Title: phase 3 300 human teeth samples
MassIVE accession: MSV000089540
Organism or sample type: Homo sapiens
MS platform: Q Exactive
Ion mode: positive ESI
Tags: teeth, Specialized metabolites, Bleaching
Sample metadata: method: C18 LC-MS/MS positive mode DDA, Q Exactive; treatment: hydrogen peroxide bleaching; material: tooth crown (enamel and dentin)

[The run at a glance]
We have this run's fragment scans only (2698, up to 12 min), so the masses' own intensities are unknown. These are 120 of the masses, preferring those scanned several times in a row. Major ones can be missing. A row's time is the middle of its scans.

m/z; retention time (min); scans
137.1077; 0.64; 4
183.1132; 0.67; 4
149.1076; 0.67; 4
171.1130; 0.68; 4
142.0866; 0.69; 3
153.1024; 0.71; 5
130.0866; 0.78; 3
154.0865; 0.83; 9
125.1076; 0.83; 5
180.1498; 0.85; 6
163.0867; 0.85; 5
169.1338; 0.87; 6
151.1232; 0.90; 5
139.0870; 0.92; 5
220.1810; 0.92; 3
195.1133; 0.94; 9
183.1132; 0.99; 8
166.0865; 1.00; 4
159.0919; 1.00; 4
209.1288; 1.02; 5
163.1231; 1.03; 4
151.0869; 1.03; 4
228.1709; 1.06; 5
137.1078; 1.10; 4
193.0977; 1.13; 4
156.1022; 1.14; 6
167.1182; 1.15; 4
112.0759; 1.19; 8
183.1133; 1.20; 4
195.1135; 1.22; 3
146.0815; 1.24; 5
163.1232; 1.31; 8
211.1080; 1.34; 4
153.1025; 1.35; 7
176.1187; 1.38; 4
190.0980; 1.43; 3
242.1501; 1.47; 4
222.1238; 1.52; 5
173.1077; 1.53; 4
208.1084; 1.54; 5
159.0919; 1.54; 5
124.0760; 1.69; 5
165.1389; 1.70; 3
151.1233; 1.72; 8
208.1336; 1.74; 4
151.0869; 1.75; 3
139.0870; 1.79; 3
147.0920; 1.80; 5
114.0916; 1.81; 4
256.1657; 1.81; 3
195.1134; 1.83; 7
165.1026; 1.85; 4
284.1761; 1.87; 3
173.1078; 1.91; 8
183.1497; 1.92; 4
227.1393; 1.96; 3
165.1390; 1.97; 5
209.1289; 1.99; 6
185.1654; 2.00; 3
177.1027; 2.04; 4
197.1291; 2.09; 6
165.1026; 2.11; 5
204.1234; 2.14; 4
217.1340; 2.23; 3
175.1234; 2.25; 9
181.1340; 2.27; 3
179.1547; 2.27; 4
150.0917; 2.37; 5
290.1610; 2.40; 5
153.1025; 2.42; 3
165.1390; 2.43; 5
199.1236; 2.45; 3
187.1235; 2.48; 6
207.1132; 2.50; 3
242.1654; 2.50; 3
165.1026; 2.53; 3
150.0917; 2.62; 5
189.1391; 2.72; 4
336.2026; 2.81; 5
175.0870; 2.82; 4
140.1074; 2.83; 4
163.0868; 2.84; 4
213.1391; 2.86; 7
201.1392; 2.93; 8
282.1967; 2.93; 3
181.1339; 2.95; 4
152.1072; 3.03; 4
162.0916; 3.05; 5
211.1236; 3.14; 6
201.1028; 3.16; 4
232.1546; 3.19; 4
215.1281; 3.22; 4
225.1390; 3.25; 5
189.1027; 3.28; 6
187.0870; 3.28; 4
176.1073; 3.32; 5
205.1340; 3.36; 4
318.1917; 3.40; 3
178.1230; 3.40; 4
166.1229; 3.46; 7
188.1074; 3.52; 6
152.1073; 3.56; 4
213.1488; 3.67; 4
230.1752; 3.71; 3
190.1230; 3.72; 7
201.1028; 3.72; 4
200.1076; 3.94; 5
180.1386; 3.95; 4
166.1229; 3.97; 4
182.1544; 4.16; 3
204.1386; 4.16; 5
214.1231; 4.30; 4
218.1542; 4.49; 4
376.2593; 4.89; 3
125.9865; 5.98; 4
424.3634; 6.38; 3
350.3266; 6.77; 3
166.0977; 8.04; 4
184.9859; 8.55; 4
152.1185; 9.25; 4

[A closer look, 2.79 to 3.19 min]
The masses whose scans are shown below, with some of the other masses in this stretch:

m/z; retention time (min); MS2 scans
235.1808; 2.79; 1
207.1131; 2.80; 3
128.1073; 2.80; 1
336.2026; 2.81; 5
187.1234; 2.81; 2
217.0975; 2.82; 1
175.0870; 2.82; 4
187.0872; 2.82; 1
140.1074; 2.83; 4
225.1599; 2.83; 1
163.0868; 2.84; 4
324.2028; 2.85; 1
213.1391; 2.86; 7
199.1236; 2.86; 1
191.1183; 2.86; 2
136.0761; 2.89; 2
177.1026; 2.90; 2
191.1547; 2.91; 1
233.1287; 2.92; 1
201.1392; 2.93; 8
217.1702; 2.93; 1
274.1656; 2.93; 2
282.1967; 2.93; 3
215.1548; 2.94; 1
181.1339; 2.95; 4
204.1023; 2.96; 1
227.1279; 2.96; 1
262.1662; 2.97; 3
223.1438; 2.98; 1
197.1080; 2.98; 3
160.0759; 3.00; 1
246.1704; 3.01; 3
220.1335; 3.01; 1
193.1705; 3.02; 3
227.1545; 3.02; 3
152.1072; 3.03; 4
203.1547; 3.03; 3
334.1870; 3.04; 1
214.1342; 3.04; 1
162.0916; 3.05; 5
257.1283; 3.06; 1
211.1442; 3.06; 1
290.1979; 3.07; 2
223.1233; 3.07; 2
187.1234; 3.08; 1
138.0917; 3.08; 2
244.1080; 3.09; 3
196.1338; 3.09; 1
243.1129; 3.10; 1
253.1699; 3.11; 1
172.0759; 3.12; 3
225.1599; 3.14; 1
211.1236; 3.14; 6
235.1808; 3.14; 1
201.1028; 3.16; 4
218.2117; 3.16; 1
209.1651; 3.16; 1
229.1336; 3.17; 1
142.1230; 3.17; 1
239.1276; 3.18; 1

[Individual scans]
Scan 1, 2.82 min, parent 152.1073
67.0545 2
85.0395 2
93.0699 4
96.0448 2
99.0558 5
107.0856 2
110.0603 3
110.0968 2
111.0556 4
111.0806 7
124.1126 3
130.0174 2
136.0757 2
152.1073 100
The ion is C9H14NO+. Estimated probability 0.93.
Peak assignments:
m/z 67.0545 C5H7+
m/z 93.0699 C7H9+
m/z 96.0448 C5H6NO+
m/z 107.0856 C8H11+
m/z 110.0603 C6H8NO+
m/z 110.0968 C7H12N+
m/z 111.0806 C7H11O+
m/z 124.1126 C8H14N+
m/z 136.0757 C8H10NO+
m/z 152.1073 precursor

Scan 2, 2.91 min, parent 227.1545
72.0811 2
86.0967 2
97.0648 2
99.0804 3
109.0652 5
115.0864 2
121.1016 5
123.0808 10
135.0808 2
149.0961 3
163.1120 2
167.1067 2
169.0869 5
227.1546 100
Tentative composition C15H19N2+. A better scan would help confirm this.

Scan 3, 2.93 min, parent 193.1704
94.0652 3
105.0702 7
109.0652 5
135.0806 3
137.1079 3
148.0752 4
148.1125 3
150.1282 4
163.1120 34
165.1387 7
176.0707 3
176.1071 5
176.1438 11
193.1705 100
Tentative composition C12H21N2+.

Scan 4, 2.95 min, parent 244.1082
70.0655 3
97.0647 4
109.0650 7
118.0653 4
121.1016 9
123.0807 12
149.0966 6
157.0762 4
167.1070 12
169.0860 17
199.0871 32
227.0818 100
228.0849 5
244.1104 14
C13H14N3O2+ fits the precursor's mass; [M+H]+ of C13H13N3O2. Structure not assigned.
Peak assignments:
m/z 109.0650 C7H9O+
m/z 123.0807 C8H11O+
m/z 149.0966 C10H13O+
m/z 199.0871 C12H11N2O+
m/z 227.0818 C13H11N2O2+
m/z 244.1104 precursor

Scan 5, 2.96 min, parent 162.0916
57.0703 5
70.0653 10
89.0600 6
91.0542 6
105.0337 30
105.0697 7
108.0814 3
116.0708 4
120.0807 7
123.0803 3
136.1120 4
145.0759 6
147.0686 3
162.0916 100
The ion is C10H12NO+. Estimated probability 0.99.
Peak assignments:
m/z 57.0703 C4H9+
m/z 70.0653 C4H8N+
m/z 91.0542 C7H7+
m/z 105.0337 C7H5O+
m/z 105.0697 C8H9+
m/z 108.0814 C7H10N+
m/z 120.0807 C8H10N+
m/z 123.0803 C8H11O+
m/z 147.0686 C9H9NO+•
m/z 162.0916 precursor

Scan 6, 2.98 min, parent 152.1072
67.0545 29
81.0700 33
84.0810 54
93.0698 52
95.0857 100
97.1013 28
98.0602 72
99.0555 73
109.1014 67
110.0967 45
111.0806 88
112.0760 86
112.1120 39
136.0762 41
The ion is C9H14NO+. Estimated probability 0.91.
Peak assignments:
m/z 67.0545 C5H7+
m/z 81.0700 C6H9+
m/z 84.0810 C5H10N+
m/z 93.0698 C7H9+
m/z 95.0857 C7H11+
m/z 97.1013 C7H13+
m/z 98.0602 C5H8NO+
m/z 109.1014 C8H13+
m/z 110.0967 C7H12N+
m/z 111.0806 C7H11O+
m/z 112.0760 C6H10NO+
m/z 136.0762 C8H10NO+

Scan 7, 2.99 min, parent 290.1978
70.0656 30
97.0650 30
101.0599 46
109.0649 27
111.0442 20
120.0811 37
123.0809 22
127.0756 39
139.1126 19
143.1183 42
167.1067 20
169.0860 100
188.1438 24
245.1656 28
The ion is C14H28NO5+. Estimated probability 0.95.
Peak assignments:
m/z 97.0650 C6H9O+
m/z 101.0599 C5H9O2+
m/z 109.0649 C7H9O+
m/z 111.0442 C6H7O2+
m/z 123.0809 C8H11O+
m/z 127.0756 C7H11O2+
m/z 139.1126 C9H15O+
m/z 188.1438 C13H18N+

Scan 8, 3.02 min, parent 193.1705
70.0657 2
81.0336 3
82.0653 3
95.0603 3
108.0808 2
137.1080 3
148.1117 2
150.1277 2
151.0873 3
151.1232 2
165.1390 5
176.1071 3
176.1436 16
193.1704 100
Tentative composition C12H21N2+. Estimated probability 0.72.
Peak assignments:
m/z 70.0657 C4H8N+
m/z 82.0653 C5H8N+
m/z 95.0603 C5H7N2+
m/z 108.0808 C7H10N+
m/z 137.1080 C8H13N2+
m/z 148.1117 C10H14N+
m/z 150.1277 C10H16N+
m/z 151.1232 C9H15N2+
m/z 165.1390 C10H17N2+
m/z 176.1436 C12H18N+
m/z 193.1704 precursor

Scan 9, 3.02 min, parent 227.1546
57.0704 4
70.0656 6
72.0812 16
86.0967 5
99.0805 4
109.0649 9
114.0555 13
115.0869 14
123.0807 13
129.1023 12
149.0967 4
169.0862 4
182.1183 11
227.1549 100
Tentative composition C15H19N2+. A better scan would help confirm this.

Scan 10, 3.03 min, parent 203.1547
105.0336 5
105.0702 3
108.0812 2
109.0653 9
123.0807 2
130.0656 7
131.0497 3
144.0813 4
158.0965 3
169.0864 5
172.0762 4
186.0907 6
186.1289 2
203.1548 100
Tentative composition C13H19N2+. A better scan would help confirm this.

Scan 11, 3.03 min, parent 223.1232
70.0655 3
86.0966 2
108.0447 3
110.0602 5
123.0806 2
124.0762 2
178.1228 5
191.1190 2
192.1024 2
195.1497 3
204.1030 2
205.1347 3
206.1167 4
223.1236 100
Small ions: 86.0966 C5H12N+, 70.0655 C4H8N+. Often a marker: 86.0966 (leucine or isoleucine immonium), 70.0655 (proline immonium); isomers are possible.

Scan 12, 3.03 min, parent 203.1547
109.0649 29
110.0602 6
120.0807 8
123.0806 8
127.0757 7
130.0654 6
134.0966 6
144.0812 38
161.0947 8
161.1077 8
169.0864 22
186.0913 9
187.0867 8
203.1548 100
Tentative composition C13H19N2+.

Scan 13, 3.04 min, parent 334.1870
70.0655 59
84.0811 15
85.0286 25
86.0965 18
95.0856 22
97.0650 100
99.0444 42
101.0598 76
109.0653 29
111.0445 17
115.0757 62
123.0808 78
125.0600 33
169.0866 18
The ion is C15H28NO7+. Estimated probability 0.97.
Peak assignments:
m/z 85.0286 C4H5O2+
m/z 95.0856 C7H11+
m/z 97.0650 C6H9O+
m/z 99.0444 C5H7O2+
m/z 101.0598 C5H9O2+
m/z 109.0653 C7H9O+
m/z 111.0445 C6H7O2+
m/z 115.0757 C6H11O2+
m/z 123.0808 C8H11O+
m/z 125.0600 C7H9O2+
m/z 169.0866 C9H13O3+

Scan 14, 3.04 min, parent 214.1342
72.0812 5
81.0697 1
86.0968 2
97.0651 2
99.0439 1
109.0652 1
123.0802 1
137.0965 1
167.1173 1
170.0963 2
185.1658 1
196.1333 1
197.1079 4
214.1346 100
Tentative composition C13H16N3+. Estimated probability 0.85.
Peak assignments:
m/z 72.0812 C4H10N+
m/z 81.0697 C6H9+
m/z 86.0968 C5H12N+
m/z 123.0802 C6H9N3+•
m/z 170.0963 C12H12N+
m/z 197.1079 C13H13N2+
m/z 214.1346 precursor

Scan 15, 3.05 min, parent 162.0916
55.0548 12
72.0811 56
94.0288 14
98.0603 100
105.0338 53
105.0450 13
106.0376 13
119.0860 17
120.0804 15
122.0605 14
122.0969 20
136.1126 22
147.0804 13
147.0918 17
The ion is C10H12NO+. Estimated probability 0.97.
Peak assignments:
m/z 55.0548 C4H7+
m/z 94.0288 C5H4NO+
m/z 98.0603 C5H8NO+
m/z 105.0338 C7H5O+
m/z 119.0860 C9H11+
m/z 120.0804 C8H10N+
m/z 122.0605 C7H8NO+

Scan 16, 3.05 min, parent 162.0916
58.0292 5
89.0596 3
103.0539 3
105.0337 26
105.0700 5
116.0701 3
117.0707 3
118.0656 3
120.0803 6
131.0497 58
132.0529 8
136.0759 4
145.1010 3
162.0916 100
The ion is C10H12NO+. Estimated probability 1.00.
Peak assignments:
m/z 58.0292 C2H4NO+
m/z 103.0539 C8H7+
m/z 105.0337 C7H5O+
m/z 105.0700 C8H9+
m/z 117.0707 C9H9+
m/z 118.0656 C8H8N+
m/z 120.0803 C8H10N+
m/z 131.0497 C9H7O+
m/z 136.0759 C8H10NO+
m/z 162.0916 precursor

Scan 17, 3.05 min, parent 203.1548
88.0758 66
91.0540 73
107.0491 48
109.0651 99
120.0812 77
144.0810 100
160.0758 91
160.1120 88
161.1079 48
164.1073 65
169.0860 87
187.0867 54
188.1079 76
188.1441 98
Tentative composition C13H19N2+. Some main peaks are unassigned, so the spectrum may be mixed.

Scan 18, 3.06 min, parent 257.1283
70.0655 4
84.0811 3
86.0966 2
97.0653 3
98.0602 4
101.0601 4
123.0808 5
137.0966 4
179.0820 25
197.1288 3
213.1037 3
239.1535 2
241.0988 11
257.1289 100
Tentative composition C15H17N2O2+. Estimated probability 0.78.
Peak assignments:
m/z 70.0655 C4H8N+
m/z 84.0811 C5H10N+
m/z 86.0966 C5H12N+
m/z 97.0653 C6H9O+
m/z 98.0602 C5H8NO+
m/z 101.0601 C5H9O2+
m/z 123.0808 C8H11O+
m/z 137.0966 C9H13O+
m/z 179.0820 C9H11N2O2+
m/z 257.1289 precursor

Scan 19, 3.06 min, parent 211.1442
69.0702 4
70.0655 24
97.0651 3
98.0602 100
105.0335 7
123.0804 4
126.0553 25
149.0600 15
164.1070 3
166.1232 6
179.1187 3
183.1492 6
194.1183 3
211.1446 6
The ion is C11H19N2O2+. Estimated probability 0.99. Likely class: Carboxylic acids and derivatives.
Peak assignments:
m/z 69.0702 C5H9+
m/z 70.0655 C4H8N+
m/z 98.0602 C5H8NO+
m/z 105.0335 C7H5O+
m/z 123.0804 C8H11O+
m/z 126.0553 C6H8NO2+
m/z 166.1232 C10H16NO+
m/z 183.1492 C10H19N2O+
m/z 211.1446 precursor

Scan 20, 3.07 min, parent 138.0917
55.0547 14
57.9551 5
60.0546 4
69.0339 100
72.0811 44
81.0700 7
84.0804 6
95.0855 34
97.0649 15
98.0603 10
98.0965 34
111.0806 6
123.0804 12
The ion is C8H12NO+. Estimated probability 0.96.
Peak assignments:
m/z 55.0547 C4H7+
m/z 69.0339 C4H5O+
m/z 72.0811 C4H10N+
m/z 81.0700 C6H9+
m/z 84.0804 C5H10N+
m/z 95.0855 C7H11+
m/z 97.0649 C6H9O+
m/z 98.0603 C5H8NO+
m/z 111.0806 C7H11O+

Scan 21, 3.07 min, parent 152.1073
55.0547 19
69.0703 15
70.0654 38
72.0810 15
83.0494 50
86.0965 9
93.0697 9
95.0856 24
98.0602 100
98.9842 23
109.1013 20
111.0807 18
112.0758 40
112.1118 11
The ion is C9H14NO+. Estimated probability 0.96.
Peak assignments:
m/z 55.0547 C4H7+
m/z 69.0703 C5H9+
m/z 70.0654 C4H8N+
m/z 72.0810 C4H10N+
m/z 83.0494 C5H7O+
m/z 86.0965 C5H12N+
m/z 93.0697 C7H9+
m/z 95.0856 C7H11+
m/z 98.0602 C5H8NO+
m/z 109.1013 C8H13+
m/z 111.0807 C7H11O+
m/z 112.0758 C6H10NO+

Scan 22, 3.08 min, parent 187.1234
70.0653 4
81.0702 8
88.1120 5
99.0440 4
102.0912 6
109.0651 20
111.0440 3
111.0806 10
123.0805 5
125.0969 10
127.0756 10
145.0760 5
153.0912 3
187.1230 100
Tentative composition C12H15N2+. This ion alone may not settle the call.

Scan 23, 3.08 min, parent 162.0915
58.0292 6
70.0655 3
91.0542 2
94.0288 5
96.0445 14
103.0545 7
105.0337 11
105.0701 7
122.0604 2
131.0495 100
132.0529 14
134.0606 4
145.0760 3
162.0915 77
[M+H]+ of C10H11NO, probably N-methyl-3-phenylprop-2-enamide, CNC(=O)C=Cc1ccccc1. Estimated probability 0.74.
Peak assignments:
m/z 58.0292 C2H4NO+
m/z 94.0288 C5H4NO+
m/z 96.0445 C5H6NO+
m/z 103.0545 C8H7+ (*C=Cc1ccccc1)
m/z 105.0337 C7H5O+
m/z 105.0701 C8H9+ (*C=Cc1ccccc1)
m/z 131.0495 C9H7O+
m/z 162.0915 precursor
Ranked candidates for C10H11NO [M+H]+:
N-methyl-3-phenylprop-2-enamide, CNC(=O)C=Cc1ccccc1 0.74
none of these 0.26

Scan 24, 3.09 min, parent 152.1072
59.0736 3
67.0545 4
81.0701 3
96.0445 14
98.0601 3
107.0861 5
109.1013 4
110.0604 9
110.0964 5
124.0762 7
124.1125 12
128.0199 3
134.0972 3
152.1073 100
The ion is C9H14NO+. Estimated probability 0.99.
Peak assignments:
m/z 67.0545 C5H7+
m/z 81.0701 C6H9+
m/z 96.0445 C5H6NO+
m/z 98.0601 C5H8NO+
m/z 107.0861 C8H11+
m/z 109.1013 C8H13+
m/z 110.0604 C6H8NO+
m/z 110.0964 C7H12N+
m/z 124.0762 C7H10NO+
m/z 124.1125 C8H14N+
m/z 134.0972 C9H12N+
m/z 152.1073 precursor

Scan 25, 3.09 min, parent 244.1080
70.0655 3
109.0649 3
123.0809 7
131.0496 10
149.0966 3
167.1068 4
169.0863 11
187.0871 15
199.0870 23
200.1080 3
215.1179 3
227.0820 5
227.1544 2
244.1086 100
Losses from the precursor: NH3 to 227.0820, CH3NO to 199.0870. Small ions: 149.0966 C10H13O+, 123.0809 C8H11O+, 109.0649 C7H9O+, 70.0655 C4H8N+.

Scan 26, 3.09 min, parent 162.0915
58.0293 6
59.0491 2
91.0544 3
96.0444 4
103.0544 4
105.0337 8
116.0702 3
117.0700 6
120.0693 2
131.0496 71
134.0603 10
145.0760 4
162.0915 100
The ion is C10H12NO+. Estimated probability 1.00.
Peak assignments:
m/z 58.0293 C2H4NO+
m/z 91.0544 C7H7+
m/z 96.0444 C5H6NO+
m/z 103.0544 C8H7+
m/z 105.0337 C7H5O+
m/z 117.0700 C9H9+
m/z 131.0496 C9H7O+
m/z 134.0603 C8H8NO+
m/z 162.0915 precursor

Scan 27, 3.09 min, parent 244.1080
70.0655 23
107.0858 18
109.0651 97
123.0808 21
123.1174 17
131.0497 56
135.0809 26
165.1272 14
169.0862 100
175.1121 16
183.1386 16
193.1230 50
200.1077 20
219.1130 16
Small ions: 135.0809 C9H11O+, 123.1174 C9H15+, 123.0808 C8H11O+, 109.0651 C7H9O+, 107.0858 C8H11+, 70.0655 C4H8N+. Often a marker: 70.0655 (proline immonium); isomers are possible.

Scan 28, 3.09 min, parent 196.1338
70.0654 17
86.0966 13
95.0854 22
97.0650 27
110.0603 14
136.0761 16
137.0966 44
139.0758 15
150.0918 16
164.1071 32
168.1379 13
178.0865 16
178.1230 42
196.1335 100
The ion is C11H18NO2+. Estimated probability 0.99.
Peak assignments:
m/z 70.0654 C4H8N+
m/z 86.0966 C5H12N+
m/z 95.0854 C7H11+
m/z 97.0650 C6H9O+
m/z 110.0603 C6H8NO+
m/z 136.0761 C8H10NO+
m/z 137.0966 C9H13O+
m/z 139.0758 C8H11O2+
m/z 150.0918 C9H12NO+
m/z 164.1071 C10H14NO+
m/z 168.1379 C10H18NO+
m/z 178.1230 C11H16NO+
m/z 196.1335 precursor

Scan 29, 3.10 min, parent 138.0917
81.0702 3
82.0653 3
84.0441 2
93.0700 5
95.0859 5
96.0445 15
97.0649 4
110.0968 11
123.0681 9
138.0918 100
The ion is C8H12NO+. Estimated probability 0.98.
Peak assignments:
m/z 81.0702 C6H9+
m/z 82.0653 C5H8N+
m/z 84.0441 C4H6NO+
m/z 93.0700 C7H9+
m/z 95.0859 C7H11+
m/z 96.0445 C5H6NO+
m/z 97.0649 C6H9O+
m/z 110.0968 C7H12N+
m/z 123.0681 C7H9NO+•
m/z 138.0918 precursor

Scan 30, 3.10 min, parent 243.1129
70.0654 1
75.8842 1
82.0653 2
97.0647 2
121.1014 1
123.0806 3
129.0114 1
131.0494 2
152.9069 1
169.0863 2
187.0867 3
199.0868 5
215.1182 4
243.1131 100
Tentative composition C14H15N2O2+. Estimated probability 0.77.
Peak assignments:
m/z 70.0654 C4H8N+
m/z 82.0653 C5H8N+
m/z 97.0647 C6H9O+
m/z 123.0806 C8H11O+
m/z 131.0494 C9H7O+
m/z 187.0867 C11H11N2O+
m/z 199.0868 C12H11N2O+
m/z 215.1182 C13H15N2O+
m/z 243.1131 precursor

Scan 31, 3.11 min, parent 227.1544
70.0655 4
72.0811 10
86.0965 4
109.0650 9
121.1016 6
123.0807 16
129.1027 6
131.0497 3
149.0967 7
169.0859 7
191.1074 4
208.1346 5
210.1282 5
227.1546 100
Ion C15H19N2+, likely [M+H]+ of C15H18N2; structure open.

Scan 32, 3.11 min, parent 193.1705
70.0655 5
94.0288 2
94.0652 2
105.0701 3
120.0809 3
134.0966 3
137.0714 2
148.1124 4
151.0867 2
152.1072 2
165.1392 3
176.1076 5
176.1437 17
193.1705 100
Tentative composition C12H21N2+. Estimated probability 0.75.
Peak assignments:
m/z 70.0655 C4H8N+
m/z 94.0652 C6H8N+
m/z 105.0701 C8H9+
m/z 120.0809 C8H10N+
m/z 134.0966 C9H12N+
m/z 148.1124 C10H14N+
m/z 165.1392 C10H17N2+
m/z 176.1437 C12H18N+
m/z 193.1705 precursor

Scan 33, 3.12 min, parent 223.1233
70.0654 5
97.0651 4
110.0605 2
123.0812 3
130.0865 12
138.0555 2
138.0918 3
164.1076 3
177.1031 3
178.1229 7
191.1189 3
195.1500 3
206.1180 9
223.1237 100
Small ions: 130.0865 C6H12NO2+, 70.0654 C4H8N+. Often a marker: 70.0654 (proline immonium); isomers are possible.

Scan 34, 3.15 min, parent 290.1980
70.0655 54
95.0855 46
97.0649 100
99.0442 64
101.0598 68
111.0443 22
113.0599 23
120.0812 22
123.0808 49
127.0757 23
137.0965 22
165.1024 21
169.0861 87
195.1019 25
The ion is C14H28NO5+. Estimated probability 0.95.
Peak assignments:
m/z 95.0855 C7H11+
m/z 97.0649 C6H9O+
m/z 99.0442 C5H7O2+
m/z 101.0598 C5H9O2+
m/z 111.0443 C6H7O2+
m/z 113.0599 C6H9O2+
m/z 123.0808 C8H11O+
m/z 127.0757 C7H11O2+
m/z 137.0965 C9H13O+
m/z 195.1019 C11H15O3+

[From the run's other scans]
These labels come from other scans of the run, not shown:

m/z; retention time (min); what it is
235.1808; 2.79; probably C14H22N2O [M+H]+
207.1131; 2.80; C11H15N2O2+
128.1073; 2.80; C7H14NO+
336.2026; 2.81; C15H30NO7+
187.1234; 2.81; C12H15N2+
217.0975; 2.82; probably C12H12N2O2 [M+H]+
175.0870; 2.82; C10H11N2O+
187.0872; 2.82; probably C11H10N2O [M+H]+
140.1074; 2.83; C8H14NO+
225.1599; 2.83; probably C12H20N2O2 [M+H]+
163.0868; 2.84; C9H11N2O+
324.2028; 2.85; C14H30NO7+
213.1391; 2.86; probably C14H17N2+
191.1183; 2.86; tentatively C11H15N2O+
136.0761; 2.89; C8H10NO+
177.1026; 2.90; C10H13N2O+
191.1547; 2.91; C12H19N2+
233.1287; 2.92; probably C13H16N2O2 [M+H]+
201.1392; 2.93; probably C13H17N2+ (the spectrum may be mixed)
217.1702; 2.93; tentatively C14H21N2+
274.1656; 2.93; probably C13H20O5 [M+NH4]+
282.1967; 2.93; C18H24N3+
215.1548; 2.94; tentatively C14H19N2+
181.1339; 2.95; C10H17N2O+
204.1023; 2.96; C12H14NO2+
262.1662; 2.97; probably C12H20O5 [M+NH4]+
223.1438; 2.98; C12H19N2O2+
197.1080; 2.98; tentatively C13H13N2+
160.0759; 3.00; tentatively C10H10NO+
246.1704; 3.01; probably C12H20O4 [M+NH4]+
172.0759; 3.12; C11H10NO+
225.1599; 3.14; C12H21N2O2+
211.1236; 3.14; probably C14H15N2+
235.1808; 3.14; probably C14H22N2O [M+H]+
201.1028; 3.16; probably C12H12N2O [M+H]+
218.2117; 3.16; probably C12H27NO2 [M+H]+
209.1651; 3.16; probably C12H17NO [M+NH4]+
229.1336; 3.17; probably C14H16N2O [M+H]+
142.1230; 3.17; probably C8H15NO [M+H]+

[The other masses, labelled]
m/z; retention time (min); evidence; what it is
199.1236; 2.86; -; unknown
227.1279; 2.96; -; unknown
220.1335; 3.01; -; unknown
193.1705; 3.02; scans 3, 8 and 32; tentatively C12H21N2+
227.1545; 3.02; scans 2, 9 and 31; probably C15H18N2 [M+H]+
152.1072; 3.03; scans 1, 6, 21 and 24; C9H14NO+
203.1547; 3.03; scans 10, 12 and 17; tentatively C13H19N2+
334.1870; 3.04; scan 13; C15H28NO7+
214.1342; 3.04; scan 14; tentatively C13H16N3+
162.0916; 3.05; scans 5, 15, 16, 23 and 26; likely N-methyl-3-phenylprop-2-enamide, C10H11NO [M+H]+
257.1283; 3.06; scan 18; tentatively C15H17N2O2+
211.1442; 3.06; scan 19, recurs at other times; C11H19N2O2+ (perhaps background, or a peak's tail)
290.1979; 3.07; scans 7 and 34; C14H28NO5+
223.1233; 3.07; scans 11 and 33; unknown
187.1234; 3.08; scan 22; tentatively C12H15N2+
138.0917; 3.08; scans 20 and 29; C8H12NO+
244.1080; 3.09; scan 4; probably C13H13N3O2 [M+H]+
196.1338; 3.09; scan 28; C11H18NO2+
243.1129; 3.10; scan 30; tentatively C14H15N2O2+
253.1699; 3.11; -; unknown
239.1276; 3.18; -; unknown